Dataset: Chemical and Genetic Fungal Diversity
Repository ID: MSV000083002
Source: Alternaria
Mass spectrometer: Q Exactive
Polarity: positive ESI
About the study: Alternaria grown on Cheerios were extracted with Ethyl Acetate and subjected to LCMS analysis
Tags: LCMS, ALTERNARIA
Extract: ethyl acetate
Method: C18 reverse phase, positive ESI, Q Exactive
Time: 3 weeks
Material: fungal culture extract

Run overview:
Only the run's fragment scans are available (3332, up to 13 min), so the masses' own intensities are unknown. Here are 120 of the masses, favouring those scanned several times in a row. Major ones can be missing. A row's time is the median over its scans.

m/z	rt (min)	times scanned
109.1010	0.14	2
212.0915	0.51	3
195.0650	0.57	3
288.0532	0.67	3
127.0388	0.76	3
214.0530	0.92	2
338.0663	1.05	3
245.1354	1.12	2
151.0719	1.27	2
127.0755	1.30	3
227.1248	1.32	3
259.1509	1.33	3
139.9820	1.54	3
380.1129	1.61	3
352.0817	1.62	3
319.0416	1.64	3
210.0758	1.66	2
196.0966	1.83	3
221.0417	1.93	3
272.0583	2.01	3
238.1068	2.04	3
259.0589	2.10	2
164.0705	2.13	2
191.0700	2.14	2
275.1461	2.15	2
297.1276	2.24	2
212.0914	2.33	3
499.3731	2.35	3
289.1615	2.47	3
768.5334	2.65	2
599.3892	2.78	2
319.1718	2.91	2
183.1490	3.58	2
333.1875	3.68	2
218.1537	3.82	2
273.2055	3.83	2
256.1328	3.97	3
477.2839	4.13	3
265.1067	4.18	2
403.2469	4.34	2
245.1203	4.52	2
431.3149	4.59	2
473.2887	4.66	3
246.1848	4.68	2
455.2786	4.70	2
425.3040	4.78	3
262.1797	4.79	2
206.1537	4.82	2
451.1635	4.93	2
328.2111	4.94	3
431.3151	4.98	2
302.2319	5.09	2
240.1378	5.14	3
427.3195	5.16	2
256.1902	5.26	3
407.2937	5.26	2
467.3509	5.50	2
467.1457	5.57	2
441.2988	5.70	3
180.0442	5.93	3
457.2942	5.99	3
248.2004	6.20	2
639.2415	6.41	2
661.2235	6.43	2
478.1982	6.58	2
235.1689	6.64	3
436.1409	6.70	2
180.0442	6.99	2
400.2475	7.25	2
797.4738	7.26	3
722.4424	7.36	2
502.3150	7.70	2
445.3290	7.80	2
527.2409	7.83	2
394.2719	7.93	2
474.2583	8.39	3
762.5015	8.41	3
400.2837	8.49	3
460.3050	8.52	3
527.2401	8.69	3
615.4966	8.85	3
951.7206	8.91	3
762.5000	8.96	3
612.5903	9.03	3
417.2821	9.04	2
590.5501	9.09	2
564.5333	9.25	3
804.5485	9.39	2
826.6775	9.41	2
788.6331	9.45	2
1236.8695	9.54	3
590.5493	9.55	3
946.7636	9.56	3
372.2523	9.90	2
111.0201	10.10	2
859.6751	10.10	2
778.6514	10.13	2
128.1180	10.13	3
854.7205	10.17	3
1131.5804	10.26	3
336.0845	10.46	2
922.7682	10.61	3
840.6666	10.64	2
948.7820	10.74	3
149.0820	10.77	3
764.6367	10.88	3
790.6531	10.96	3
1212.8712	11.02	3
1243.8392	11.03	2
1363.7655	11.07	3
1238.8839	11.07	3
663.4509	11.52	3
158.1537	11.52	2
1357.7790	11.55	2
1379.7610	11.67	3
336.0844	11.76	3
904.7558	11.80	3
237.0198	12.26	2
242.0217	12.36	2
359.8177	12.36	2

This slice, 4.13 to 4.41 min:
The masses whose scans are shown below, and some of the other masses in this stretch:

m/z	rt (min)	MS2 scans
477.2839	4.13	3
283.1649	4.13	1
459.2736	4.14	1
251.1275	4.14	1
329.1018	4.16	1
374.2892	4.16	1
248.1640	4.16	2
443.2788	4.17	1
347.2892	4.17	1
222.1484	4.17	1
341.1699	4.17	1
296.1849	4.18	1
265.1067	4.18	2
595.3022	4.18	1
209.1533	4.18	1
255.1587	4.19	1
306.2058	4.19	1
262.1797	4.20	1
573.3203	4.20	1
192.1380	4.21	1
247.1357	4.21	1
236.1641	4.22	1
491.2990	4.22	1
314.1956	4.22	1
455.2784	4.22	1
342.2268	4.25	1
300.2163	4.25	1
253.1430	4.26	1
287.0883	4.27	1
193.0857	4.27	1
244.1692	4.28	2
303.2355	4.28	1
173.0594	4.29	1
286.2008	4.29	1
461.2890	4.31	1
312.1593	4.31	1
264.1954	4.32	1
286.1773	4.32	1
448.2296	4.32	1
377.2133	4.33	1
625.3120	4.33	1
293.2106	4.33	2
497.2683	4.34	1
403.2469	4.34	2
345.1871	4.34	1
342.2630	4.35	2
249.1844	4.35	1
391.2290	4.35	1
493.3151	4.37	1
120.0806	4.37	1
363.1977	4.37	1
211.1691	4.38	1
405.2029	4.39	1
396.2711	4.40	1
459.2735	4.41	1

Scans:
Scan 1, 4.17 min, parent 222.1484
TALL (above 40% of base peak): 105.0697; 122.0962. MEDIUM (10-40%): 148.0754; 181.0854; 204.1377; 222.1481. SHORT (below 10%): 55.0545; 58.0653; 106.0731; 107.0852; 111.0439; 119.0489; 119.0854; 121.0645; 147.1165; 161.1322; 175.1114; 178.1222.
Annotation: Ion formula C13H20NO2+; adduct and structure open. (p = 1.00).
Peak assignments:
- m/z 222.1481 C13H20NO2+ precursor
- m/z 204.1377 C13H18NO+
- m/z 178.1222 C11H16NO+
- m/z 175.1114 C12H15O+
- m/z 161.1322 C12H17+
- m/z 148.0754 C9H10NO+
- m/z 147.1165 C11H15+
- m/z 122.0962 C8H12N+
- m/z 121.0645 C8H9O+
- m/z 119.0854 C9H11+
- m/z 111.0439 C6H7O2+
- m/z 105.0697 C8H9+
- m/z 55.0545 C4H7+

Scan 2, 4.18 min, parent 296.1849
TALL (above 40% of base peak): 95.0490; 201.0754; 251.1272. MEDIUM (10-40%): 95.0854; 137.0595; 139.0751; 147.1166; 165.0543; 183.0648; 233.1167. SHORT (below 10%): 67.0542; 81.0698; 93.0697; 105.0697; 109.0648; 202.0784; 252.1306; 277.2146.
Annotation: Ion formula C16H26NO4+; adduct and structure open. (p = 1.00).
Peak assignments:
- m/z 251.1272 C14H19O4+
- m/z 233.1167 C14H17O3+
- m/z 183.0648 C9H11O4+
- m/z 165.0543 C9H9O3+
- m/z 147.1166 C11H15+
- m/z 139.0751 C8H11O2+
- m/z 137.0595 C8H9O2+
- m/z 109.0648 C7H9O+
- m/z 105.0697 C8H9+
- m/z 95.0854 C7H11+
- m/z 95.0490 C6H7O+
- m/z 93.0697 C7H9+
- m/z 81.0698 C6H9+
- m/z 67.0542 C5H7+

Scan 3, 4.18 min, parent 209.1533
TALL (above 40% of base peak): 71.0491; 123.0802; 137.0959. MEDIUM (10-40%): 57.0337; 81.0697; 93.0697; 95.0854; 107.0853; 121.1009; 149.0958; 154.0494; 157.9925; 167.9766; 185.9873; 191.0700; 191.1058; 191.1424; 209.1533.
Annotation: Ion formula C13H21O2+; adduct and structure open. (p = 1.00).
Peak assignments:
- m/z 209.1533 C13H21O2+ precursor
- m/z 191.1424 C13H19O+
- m/z 149.0958 C10H13O+
- m/z 137.0959 C9H13O+
- m/z 123.0802 C8H11O+
- m/z 121.1009 C9H13+
- m/z 107.0853 C8H11+
- m/z 95.0854 C7H11+
- m/z 93.0697 C7H9+
- m/z 81.0697 C6H9+
- m/z 71.0491 C4H7O+
- m/z 57.0337 C3H5O+
Structure candidates for C13H20O2 [M+H]+, most likely first:
- CC(=O)C=CC12OC1(C)CCCC2(C)C: 33%
- 4-butanoyl-3,5,5-trimethylcyclohex-2-en-1-one, CCCC(=O)C1C(C)=CC(=O)CC1(C)C: 6%
- CC1=CC(=O)CC(C)(C)C1C=CC(C)O: 6%
- none of these: 55%

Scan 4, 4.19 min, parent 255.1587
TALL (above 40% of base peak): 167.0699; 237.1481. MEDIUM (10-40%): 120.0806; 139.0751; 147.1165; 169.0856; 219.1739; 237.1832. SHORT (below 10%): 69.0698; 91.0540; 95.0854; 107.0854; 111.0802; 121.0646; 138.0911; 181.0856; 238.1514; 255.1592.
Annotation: Formula only (level 4): C14H22O4, [M+H]+.
Peak assignments:
- m/z 255.1592 C14H23O4+ precursor
- m/z 237.1481 C14H21O3+
- m/z 181.0856 C10H13O3+
- m/z 169.0856 C9H13O3+
- m/z 167.0699 C9H11O3+
- m/z 147.1165 C11H15+
- m/z 139.0751 C8H11O2+
- m/z 121.0646 C8H9O+
- m/z 111.0802 C7H11O+
- m/z 107.0854 C8H11+
- m/z 95.0854 C7H11+
- m/z 91.0540 C7H7+
- m/z 69.0698 C5H9+

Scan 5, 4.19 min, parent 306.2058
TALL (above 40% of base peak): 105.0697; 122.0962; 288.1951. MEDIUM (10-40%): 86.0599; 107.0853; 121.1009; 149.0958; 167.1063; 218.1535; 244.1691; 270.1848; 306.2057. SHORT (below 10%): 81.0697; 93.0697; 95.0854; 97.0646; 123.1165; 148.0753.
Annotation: Ion C18H28NO3+, likely [M+H]+ of C18H27NO3; structure open. (p = 0.85).
Peak assignments:
- m/z 306.2057 C18H28NO3+ precursor
- m/z 288.1951 C18H26NO2+
- m/z 270.1848 C18H24NO+
- m/z 244.1691 C16H22NO+
- m/z 218.1535 C14H20NO+
- m/z 167.1063 C10H15O2+
- m/z 149.0958 C10H13O+
- m/z 148.0753 C9H10NO+
- m/z 123.1165 C9H15+
- m/z 122.0962 C8H12N+
- m/z 121.1009 C9H13+
- m/z 107.0853 C8H11+
- m/z 105.0697 C8H9+
- m/z 97.0646 C6H9O+
- m/z 95.0854 C7H11+
- m/z 93.0697 C7H9+
- m/z 86.0599 C4H8NO+
- m/z 81.0697 C6H9+

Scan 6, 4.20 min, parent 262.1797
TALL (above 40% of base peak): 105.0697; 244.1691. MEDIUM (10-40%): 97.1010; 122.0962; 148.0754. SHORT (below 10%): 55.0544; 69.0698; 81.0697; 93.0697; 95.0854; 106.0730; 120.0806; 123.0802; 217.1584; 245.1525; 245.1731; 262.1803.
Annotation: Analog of 3-hydroxynonanoyl phenethylamine (CCCCCCC(O)CC(=O)NCCc1ccccc1); mass difference -16.0313, -CH4. Ion C16H24NO2+, neutral C16H23NO2. The formula is firmer than the structure.
Peak assignments:
- m/z 262.1803 C16H24NO2+ precursor
- m/z 244.1691 C16H22NO+
- m/z 148.0754 C9H10NO+
- m/z 123.0802 C8H11O+
- m/z 122.0962 C8H12N+
- m/z 120.0806 C8H10N+
- m/z 105.0697 C8H9+
- m/z 97.1010 C7H13+
- m/z 95.0854 C7H11+
- m/z 93.0697 C7H9+
- m/z 81.0697 C6H9+
- m/z 69.0698 C5H9+
- m/z 55.0544 C4H7+

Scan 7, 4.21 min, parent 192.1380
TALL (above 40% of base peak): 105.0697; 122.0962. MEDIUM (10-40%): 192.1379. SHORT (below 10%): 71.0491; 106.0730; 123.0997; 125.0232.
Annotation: Ion C12H18NO+, likely [M+H]+ of C12H17NO; structure open. (p = 0.96).
Peak assignments:
- m/z 192.1379 C12H18NO+ precursor
- m/z 122.0962 C8H12N+
- m/z 105.0697 C8H9+
- m/z 71.0491 C4H7O+

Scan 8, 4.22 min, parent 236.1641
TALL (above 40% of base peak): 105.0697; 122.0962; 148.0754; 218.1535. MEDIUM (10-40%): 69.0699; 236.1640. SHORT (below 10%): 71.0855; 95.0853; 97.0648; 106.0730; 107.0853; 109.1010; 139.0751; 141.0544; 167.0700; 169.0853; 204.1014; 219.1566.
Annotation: Ion C14H22NO2+, likely [M+H]+ of C14H21NO2; structure open. (p = 0.96).
Peak assignments:
- m/z 236.1640 C14H22NO2+ precursor
- m/z 218.1535 C14H20NO+
- m/z 148.0754 C9H10NO+
- m/z 139.0751 C8H11O2+
- m/z 122.0962 C8H12N+
- m/z 105.0697 C8H9+
- m/z 69.0699 C5H9+
Structure candidates for C14H21NO2 [M+H]+, most likely first:
- CCCC(O)CC(=O)NCCc1ccccc1 (in silico): 14%
- CC(C)C(O)CC(=O)NCCc1ccccc1 (in silico): 4%
- CC(C)CC(O)C(=O)NCCc1ccccc1 (in silico): 3%
- none of these: 79%

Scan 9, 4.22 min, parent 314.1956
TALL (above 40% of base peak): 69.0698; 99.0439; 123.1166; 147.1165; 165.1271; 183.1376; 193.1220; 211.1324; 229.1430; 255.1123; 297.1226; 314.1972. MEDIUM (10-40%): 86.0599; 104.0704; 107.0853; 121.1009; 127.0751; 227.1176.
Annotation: Best ion formula, uncertain: C16H28NO5+. A better scan would help confirm this. (p = 0.78).
Peak assignments:
- m/z 314.1972 C16H28NO5+ precursor
- m/z 229.1430 C12H21O4+
- m/z 211.1324 C12H19O3+
- m/z 193.1220 C12H17O2+
- m/z 183.1376 C11H19O2+
- m/z 165.1271 C11H17O+
- m/z 147.1165 C11H15+
- m/z 127.0751 C7H11O2+
- m/z 123.1166 C9H15+
- m/z 121.1009 C9H13+
- m/z 107.0853 C8H11+
- m/z 104.0704 C4H10NO2+
- m/z 99.0439 C5H7O2+
- m/z 86.0599 C4H8NO+
- m/z 69.0698 C5H9+

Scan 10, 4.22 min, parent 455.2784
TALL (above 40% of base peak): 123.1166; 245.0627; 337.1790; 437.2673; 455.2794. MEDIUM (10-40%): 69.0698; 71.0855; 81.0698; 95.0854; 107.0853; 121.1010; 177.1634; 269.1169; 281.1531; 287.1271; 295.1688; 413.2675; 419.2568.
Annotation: Ion formula C28H39O5+; adduct and structure open. (p = 1.00).
Peak assignments:
- m/z 455.2794 C28H39O5+ precursor
- m/z 437.2673 C28H37O4+
- m/z 419.2568 C28H35O3+
- m/z 413.2675 C26H37O4+
- m/z 337.1790 C22H25O3+
- m/z 295.1688 C20H23O2+
- m/z 287.1271 C17H19O4+
- m/z 281.1531 C19H21O2+
- m/z 269.1169 C17H17O3+
- m/z 177.1634 C13H21+
- m/z 123.1166 C9H15+
- m/z 121.1010 C9H13+
- m/z 107.0853 C8H11+
- m/z 95.0854 C7H11+
- m/z 81.0698 C6H9+
- m/z 71.0855 C5H11+
- m/z 69.0698 C5H9+

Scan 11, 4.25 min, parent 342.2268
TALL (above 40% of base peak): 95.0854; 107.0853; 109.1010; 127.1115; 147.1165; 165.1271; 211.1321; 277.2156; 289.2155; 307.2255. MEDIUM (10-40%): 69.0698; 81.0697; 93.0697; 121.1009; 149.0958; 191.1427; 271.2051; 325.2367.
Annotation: Ion C18H32NO5+, likely [M+NH4]+ of C18H28O5; structure open. (p = 0.84).
Peak assignments:
- m/z 211.1321 C12H19O3+
- m/z 191.1427 C13H19O+
- m/z 165.1271 C11H17O+
- m/z 149.0958 C10H13O+
- m/z 147.1165 C11H15+
- m/z 127.1115 C8H15O+
- m/z 121.1009 C9H13+
- m/z 109.1010 C8H13+
- m/z 107.0853 C8H11+
- m/z 95.0854 C7H11+
- m/z 93.0697 C7H9+
- m/z 81.0697 C6H9+
- m/z 69.0698 C5H9+
Structure candidates for C18H28O5 [M+NH4]+, most likely first:
- Hymeglusin, CC(=CC(=O)O)C=C(C)CC(C)CCCCC1OC(=O)C1CO: 31%
- CC(=CC(=O)O)C=C(C)C(C)CCCCCC1OC(=O)C1CO: 4%
- none of these: 65%

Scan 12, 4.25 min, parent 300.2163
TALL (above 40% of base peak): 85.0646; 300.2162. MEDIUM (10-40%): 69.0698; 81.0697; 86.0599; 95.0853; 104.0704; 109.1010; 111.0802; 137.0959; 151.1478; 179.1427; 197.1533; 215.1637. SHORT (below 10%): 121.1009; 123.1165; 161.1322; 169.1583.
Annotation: Ion formula C16H30NO4+; adduct and structure open. (p = 0.99).
Peak assignments:
- m/z 300.2162 C16H30NO4+ precursor
- m/z 215.1637 C12H23O3+
- m/z 197.1533 C12H21O2+
- m/z 179.1427 C12H19O+
- m/z 169.1583 C11H21O+
- m/z 161.1322 C12H17+
- m/z 151.1478 C11H19+
- m/z 137.0959 C9H13O+
- m/z 123.1165 C9H15+
- m/z 121.1009 C9H13+
- m/z 111.0802 C7H11O+
- m/z 109.1010 C8H13+
- m/z 104.0704 C4H10NO2+
- m/z 95.0853 C7H11+
- m/z 86.0599 C4H8NO+
- m/z 85.0646 C5H9O+
- m/z 81.0697 C6H9+
- m/z 69.0698 C5H9+

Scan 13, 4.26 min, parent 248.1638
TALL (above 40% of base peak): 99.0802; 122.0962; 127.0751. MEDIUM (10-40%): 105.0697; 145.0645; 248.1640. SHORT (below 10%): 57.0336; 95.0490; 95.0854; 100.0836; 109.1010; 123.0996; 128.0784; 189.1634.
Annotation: Ion C15H22NO2+, likely [M+H]+ of C15H21NO2; structure open. (p = 0.99).
Peak assignments:
- m/z 248.1640 C15H22NO2+ precursor
- m/z 189.1634 C14H21+
- m/z 145.0645 C10H9O+
- m/z 127.0751 C7H11O2+
- m/z 122.0962 C8H12N+
- m/z 105.0697 C8H9+
- m/z 99.0802 C6H11O+
- m/z 95.0490 C6H7O+
- m/z 57.0336 C3H5O+

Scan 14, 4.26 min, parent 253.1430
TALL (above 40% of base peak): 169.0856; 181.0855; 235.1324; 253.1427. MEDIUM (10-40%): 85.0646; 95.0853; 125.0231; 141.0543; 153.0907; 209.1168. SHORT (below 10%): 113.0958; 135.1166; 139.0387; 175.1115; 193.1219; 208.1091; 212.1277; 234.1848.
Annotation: Ion C14H21O4+, likely [M+H]+ of C14H20O4; structure open. (p = 0.92).
Peak assignments:
- m/z 253.1427 C14H21O4+ precursor
- m/z 235.1324 C14H19O3+
- m/z 209.1168 C12H17O3+
- m/z 208.1091 C12H16O3+•
- m/z 193.1219 C12H17O2+
- m/z 181.0855 C10H13O3+
- m/z 175.1115 C12H15O+
- m/z 169.0856 C9H13O3+
- m/z 153.0907 C9H13O2+
- m/z 141.0543 C7H9O3+
- m/z 139.0387 C7H7O3+
- m/z 135.1166 C10H15+
- m/z 125.0231 C6H5O3+
- m/z 113.0958 C7H13O+
- m/z 95.0853 C7H11+
- m/z 85.0646 C5H9O+
Structure candidates for C14H20O4 [M+H]+, most likely first:
- CCC(C=C(C)c1cc(OC)c(C)c(=O)o1)CO: 21%
- CC=C(C)C(O)C(C)c1cc(OC)c(C)c(=O)o1: 8%
- CCC(C)(O)C=C(C)c1cc(OC)c(C)c(=O)o1 (in silico): 3%
- none of these: 68%

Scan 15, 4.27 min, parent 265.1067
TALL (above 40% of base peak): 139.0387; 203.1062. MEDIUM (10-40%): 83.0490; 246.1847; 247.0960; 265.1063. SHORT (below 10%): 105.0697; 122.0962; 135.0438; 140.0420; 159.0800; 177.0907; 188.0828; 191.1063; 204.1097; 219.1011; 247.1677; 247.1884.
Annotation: Ion formula C14H17O5+; adduct and structure open. (p = 1.00).
Peak assignments:
- m/z 265.1063 C14H17O5+ precursor
- m/z 247.0960 C14H15O4+
- m/z 219.1011 C13H15O3+
- m/z 203.1062 C13H15O2+
- m/z 177.0907 C11H13O2+
- m/z 139.0387 C7H7O3+
- m/z 135.0438 C8H7O2+
- m/z 105.0697 C8H9+
- m/z 83.0490 C5H7O+

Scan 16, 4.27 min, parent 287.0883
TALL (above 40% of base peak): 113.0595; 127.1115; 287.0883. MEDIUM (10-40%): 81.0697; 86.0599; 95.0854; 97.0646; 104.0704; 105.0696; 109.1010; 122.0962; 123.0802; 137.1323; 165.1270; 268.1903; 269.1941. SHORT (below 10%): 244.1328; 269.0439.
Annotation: Best ion formula, uncertain: C14H16NaO5+.

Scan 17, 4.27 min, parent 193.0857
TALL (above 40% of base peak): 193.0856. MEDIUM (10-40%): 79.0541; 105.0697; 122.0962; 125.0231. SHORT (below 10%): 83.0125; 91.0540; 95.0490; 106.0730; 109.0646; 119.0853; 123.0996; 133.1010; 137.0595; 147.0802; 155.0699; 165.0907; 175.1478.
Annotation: Ion formula C11H13O3+; adduct and structure open. (p = 1.00).
Peak assignments:
- m/z 193.0856 C11H13O3+ precursor
- m/z 165.0907 C10H13O2+
- m/z 155.0699 C8H11O3+
- m/z 147.0802 C10H11O+
- m/z 137.0595 C8H9O2+
- m/z 125.0231 C6H5O3+
- m/z 119.0853 C9H11+
- m/z 109.0646 C7H9O+
- m/z 105.0697 C8H9+
- m/z 95.0490 C6H7O+
- m/z 91.0540 C7H7+
- m/z 83.0125 C4H3O2+
- m/z 79.0541 C6H7+
Structure candidates for C11H12O3 [M+H]+, most likely first:
- Trichopyrone, CC=CC=Cc1cc(O)c(C)c(=O)o1: 43%
- 6-ethyl-4-hydroxy-5-methyl-3-prop-2-ynylpyran-2-one, C#CCc1c(O)c(C)c(CC)oc1=O: 4%
- CC=CC=Cc1oc(=O)cc(O)c1C (in silico): 3%
- none of these: 50%

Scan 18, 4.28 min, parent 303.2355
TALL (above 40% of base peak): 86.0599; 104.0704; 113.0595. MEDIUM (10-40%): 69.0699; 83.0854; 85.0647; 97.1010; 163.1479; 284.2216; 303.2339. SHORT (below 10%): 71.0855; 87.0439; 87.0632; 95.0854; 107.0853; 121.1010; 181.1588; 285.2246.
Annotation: Fragments with one fitting formula: 97.1010 C7H13+, 95.0854 C7H11+, 87.0439 C4H7O2+, 86.0599 C4H8NO+, 85.0647 C5H9O+, 83.0854 C6H11+, 71.0855 C5H11+, 69.0699 C5H9+. Formula: undetermined. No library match.

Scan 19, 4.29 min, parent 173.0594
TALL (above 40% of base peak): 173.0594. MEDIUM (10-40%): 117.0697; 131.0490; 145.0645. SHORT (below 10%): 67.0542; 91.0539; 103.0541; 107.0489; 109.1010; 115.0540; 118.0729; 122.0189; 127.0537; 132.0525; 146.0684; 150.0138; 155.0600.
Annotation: Ion formula C11H9O2+; adduct and structure open. (p = 1.00).
Peak assignments:
- m/z 173.0594 C11H9O2+ precursor
- m/z 145.0645 C10H9O+
- m/z 131.0490 C9H7O+
- m/z 117.0697 C9H9+
- m/z 115.0540 C9H7+
- m/z 103.0541 C8H7+

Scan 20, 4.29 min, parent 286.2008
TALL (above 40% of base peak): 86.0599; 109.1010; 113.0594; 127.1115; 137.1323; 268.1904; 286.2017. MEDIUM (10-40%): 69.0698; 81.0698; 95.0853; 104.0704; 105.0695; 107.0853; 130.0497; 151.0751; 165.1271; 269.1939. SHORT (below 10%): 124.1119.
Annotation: Ion formula C15H28NO4+; adduct and structure open. (p = 0.99).
Peak assignments:
- m/z 286.2017 C15H28NO4+ precursor
- m/z 268.1904 C15H26NO3+
- m/z 165.1271 C11H17O+
- m/z 151.0751 C9H11O2+
- m/z 137.1323 C10H17+
- m/z 130.0497 C5H8NO3+
- m/z 127.1115 C8H15O+
- m/z 124.1119 C8H14N+
- m/z 113.0594 C6H9O2+
- m/z 109.1010 C8H13+
- m/z 107.0853 C8H11+
- m/z 105.0695 C8H9+
- m/z 104.0704 C4H10NO2+
- m/z 95.0853 C7H11+
- m/z 86.0599 C4H8NO+
- m/z 81.0698 C6H9+
- m/z 69.0698 C5H9+

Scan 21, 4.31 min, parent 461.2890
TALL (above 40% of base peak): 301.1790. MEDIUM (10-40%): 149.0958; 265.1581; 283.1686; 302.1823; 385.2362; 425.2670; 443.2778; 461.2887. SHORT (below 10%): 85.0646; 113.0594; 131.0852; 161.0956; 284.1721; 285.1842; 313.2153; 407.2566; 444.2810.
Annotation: Ion C27H41O6+, likely [M+H]+ of C27H40O6; structure open. (p = 0.74). Class: Steroids and steroid derivatives.
Peak assignments:
- m/z 461.2887 C27H41O6+ precursor
- m/z 443.2778 C27H39O5+
- m/z 425.2670 C27H37O4+
- m/z 407.2566 C27H35O3+
- m/z 385.2362 C24H33O4+
- m/z 313.2153 C21H29O2+
- m/z 301.1790 C19H25O3+
- m/z 285.1842 C19H25O2+
- m/z 283.1686 C19H23O2+
- m/z 161.0956 C11H13O+
- m/z 149.0958 C10H13O+
- m/z 131.0852 C10H11+
- m/z 113.0594 C6H9O2+
- m/z 85.0646 C5H9O+

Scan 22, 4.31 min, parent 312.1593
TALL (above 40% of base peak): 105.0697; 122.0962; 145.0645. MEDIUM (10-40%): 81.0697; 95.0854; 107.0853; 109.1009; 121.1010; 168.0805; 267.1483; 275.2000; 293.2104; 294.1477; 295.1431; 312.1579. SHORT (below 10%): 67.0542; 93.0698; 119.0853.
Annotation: Best ion formula, uncertain: C19H22NO3+. (p = 0.63).
Peak assignments:
- m/z 312.1579 C19H22NO3+ precursor
- m/z 294.1477 C19H20NO2+
- m/z 168.0805 C12H10N+
- m/z 145.0645 C10H9O+
- m/z 122.0962 C8H12N+
- m/z 121.1010 C9H13+
- m/z 119.0853 C9H11+
- m/z 109.1009 C8H13+
- m/z 107.0853 C8H11+
- m/z 105.0697 C8H9+
- m/z 95.0854 C7H11+
- m/z 93.0698 C7H9+
- m/z 81.0697 C6H9+
- m/z 67.0542 C5H7+

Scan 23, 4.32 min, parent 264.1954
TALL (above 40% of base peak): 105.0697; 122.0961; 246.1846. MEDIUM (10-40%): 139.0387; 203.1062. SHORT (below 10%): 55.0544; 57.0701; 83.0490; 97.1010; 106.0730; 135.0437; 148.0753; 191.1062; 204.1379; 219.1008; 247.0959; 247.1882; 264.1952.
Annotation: Level 3: related to the [M+H]+ ion of 3-hydroxynonanoyl phenethylamine, CCCCCCC(O)CC(=O)NCCc1ccccc1, with -CH2 (-14.0157 Da). That gives C16H25NO2 ([M+H]+). Probably one CH2 fewer (demethylated form or lower homolog); the site is not known. Treat the relationship as a lead only.
Peak assignments:
- m/z 264.1952 C16H26NO2+ precursor
- m/z 246.1846 C16H24NO+
- m/z 204.1379 C13H18NO+
- m/z 148.0753 C9H10NO+
- m/z 122.0961 C8H12N+
- m/z 105.0697 C8H9+
- m/z 97.1010 C7H13+
- m/z 83.0490 C5H7O+
- m/z 57.0701 C4H9+
- m/z 55.0544 C4H7+

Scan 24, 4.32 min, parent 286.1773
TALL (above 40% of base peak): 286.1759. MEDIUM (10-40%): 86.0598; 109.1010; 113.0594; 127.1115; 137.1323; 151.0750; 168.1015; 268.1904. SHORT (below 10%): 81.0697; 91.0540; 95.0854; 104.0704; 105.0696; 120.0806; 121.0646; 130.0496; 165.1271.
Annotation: Comes out with scan 23, and the two masses fit one molecule, C16H25NO2, as [M+H]+ there and [M+Na]+ here. From this scan alone: Fragments with one fitting formula: 165.1271 C11H17O+, 137.1323 C10H17+, 130.0496 C5H8NO3+, 127.1115 C8H15O+, 121.0646 C8H9O+, 120.0806 C8H10N+, 113.0594 C6H9O2+, 109.1010 C8H13+, 105.0696 C8H9+, 104.0704 C4H10NO2+, 95.0854 C7H11+, 91.0540 C7H7+, 86.0598 C4H8NO+, 81.0697 C6H9+. Possible markers: 120.0806 (phenylalanine immonium), 91.0540 (benzyl or tropylium). Formula: undetermined. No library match.

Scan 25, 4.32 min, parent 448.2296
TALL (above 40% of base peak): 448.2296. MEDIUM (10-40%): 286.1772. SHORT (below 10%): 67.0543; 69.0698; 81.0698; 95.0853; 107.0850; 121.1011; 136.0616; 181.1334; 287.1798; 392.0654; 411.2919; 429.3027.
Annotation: Best ion formula, uncertain: C22H35NNaO7+. (p = 0.83).
Peak assignments:
- m/z 448.2296 C22H35NNaO7+ precursor
- m/z 286.1772 C16H25NNaO2+
- m/z 95.0853 C7H11+
- m/z 81.0698 C6H9+

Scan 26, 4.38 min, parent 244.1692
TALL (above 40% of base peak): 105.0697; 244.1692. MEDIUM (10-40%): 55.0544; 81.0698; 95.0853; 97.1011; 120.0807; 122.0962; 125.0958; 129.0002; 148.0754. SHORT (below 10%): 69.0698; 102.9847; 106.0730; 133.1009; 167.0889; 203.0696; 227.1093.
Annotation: Ion formula C16H22NO+; adduct and structure open. (p = 1.00).
Peak assignments:
- m/z 244.1692 C16H22NO+ precursor
- m/z 148.0754 C9H10NO+
- m/z 125.0958 C8H13O+
- m/z 122.0962 C8H12N+
- m/z 120.0807 C8H10N+
- m/z 105.0697 C8H9+
- m/z 97.1011 C7H13+
- m/z 95.0853 C7H11+
- m/z 81.0698 C6H9+
- m/z 69.0698 C5H9+
- m/z 55.0544 C4H7+

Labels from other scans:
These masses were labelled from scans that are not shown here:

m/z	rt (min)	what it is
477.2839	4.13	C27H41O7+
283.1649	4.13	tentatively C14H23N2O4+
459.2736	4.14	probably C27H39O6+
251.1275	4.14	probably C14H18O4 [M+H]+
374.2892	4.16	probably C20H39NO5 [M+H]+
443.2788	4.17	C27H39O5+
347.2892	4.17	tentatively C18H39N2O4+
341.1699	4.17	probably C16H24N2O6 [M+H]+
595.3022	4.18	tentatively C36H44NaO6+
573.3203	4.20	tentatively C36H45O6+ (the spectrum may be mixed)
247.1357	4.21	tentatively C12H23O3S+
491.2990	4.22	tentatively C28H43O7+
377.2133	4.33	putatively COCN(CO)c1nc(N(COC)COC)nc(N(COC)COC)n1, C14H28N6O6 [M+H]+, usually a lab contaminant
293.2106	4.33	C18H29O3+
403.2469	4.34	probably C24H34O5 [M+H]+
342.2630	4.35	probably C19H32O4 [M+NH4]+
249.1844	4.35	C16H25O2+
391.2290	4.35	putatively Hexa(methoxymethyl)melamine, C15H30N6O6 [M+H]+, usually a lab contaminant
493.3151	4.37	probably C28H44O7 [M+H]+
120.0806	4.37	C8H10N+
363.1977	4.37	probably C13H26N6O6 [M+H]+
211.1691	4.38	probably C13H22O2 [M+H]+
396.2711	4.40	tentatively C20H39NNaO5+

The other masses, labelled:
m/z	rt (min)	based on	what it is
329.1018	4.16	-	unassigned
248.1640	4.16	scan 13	probably C15H21NO2 [M+H]+
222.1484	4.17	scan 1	C13H20NO2+
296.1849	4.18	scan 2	C16H26NO4+
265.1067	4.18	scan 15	C14H17O5+
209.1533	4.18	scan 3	C13H21O2+
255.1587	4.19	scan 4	probably C14H22O4 [M+H]+
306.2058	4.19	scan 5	probably C18H27NO3 [M+H]+
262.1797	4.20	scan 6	C16H24NO2+
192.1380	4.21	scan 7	probably C12H17NO [M+H]+
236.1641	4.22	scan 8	probably C14H21NO2 [M+H]+
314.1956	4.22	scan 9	tentatively C16H28NO5+
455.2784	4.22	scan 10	C28H39O5+
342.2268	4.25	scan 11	probably C18H28O5 [M+NH4]+
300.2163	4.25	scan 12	C16H30NO4+
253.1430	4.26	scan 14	probably C14H20O4 [M+H]+
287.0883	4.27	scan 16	tentatively C14H16NaO5+
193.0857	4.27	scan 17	C11H13O3+
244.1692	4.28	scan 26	C16H22NO+
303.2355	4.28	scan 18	unassigned
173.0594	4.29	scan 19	C11H9O2+
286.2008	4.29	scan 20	C15H28NO4+
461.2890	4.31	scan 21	probably C27H40O6 [M+H]+
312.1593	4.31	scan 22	tentatively C19H22NO3+
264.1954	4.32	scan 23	probably C16H25NO2 [M+H]+
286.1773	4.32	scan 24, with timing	probably [M+Na]+ of the molecule that gives 264.1954 (C16H25NO2)
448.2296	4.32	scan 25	tentatively C22H35NNaO7+
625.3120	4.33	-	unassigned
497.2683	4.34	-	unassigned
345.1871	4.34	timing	probably [M+H-H2O]+ of the molecule that gives 363.1977 (C13H26N6O6)
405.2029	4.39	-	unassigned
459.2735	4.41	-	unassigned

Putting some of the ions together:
- At 4.32 min, 2 masses probably come from one molecule, C16H25NO2: 264.1954 [M+H]+ and 286.1773 [M+Na]+.
- At 4.37 min, 2 masses probably come from one molecule, C13H26N6O6: 363.1977 [M+H]+ and 345.1871 [M+H-H2O]+.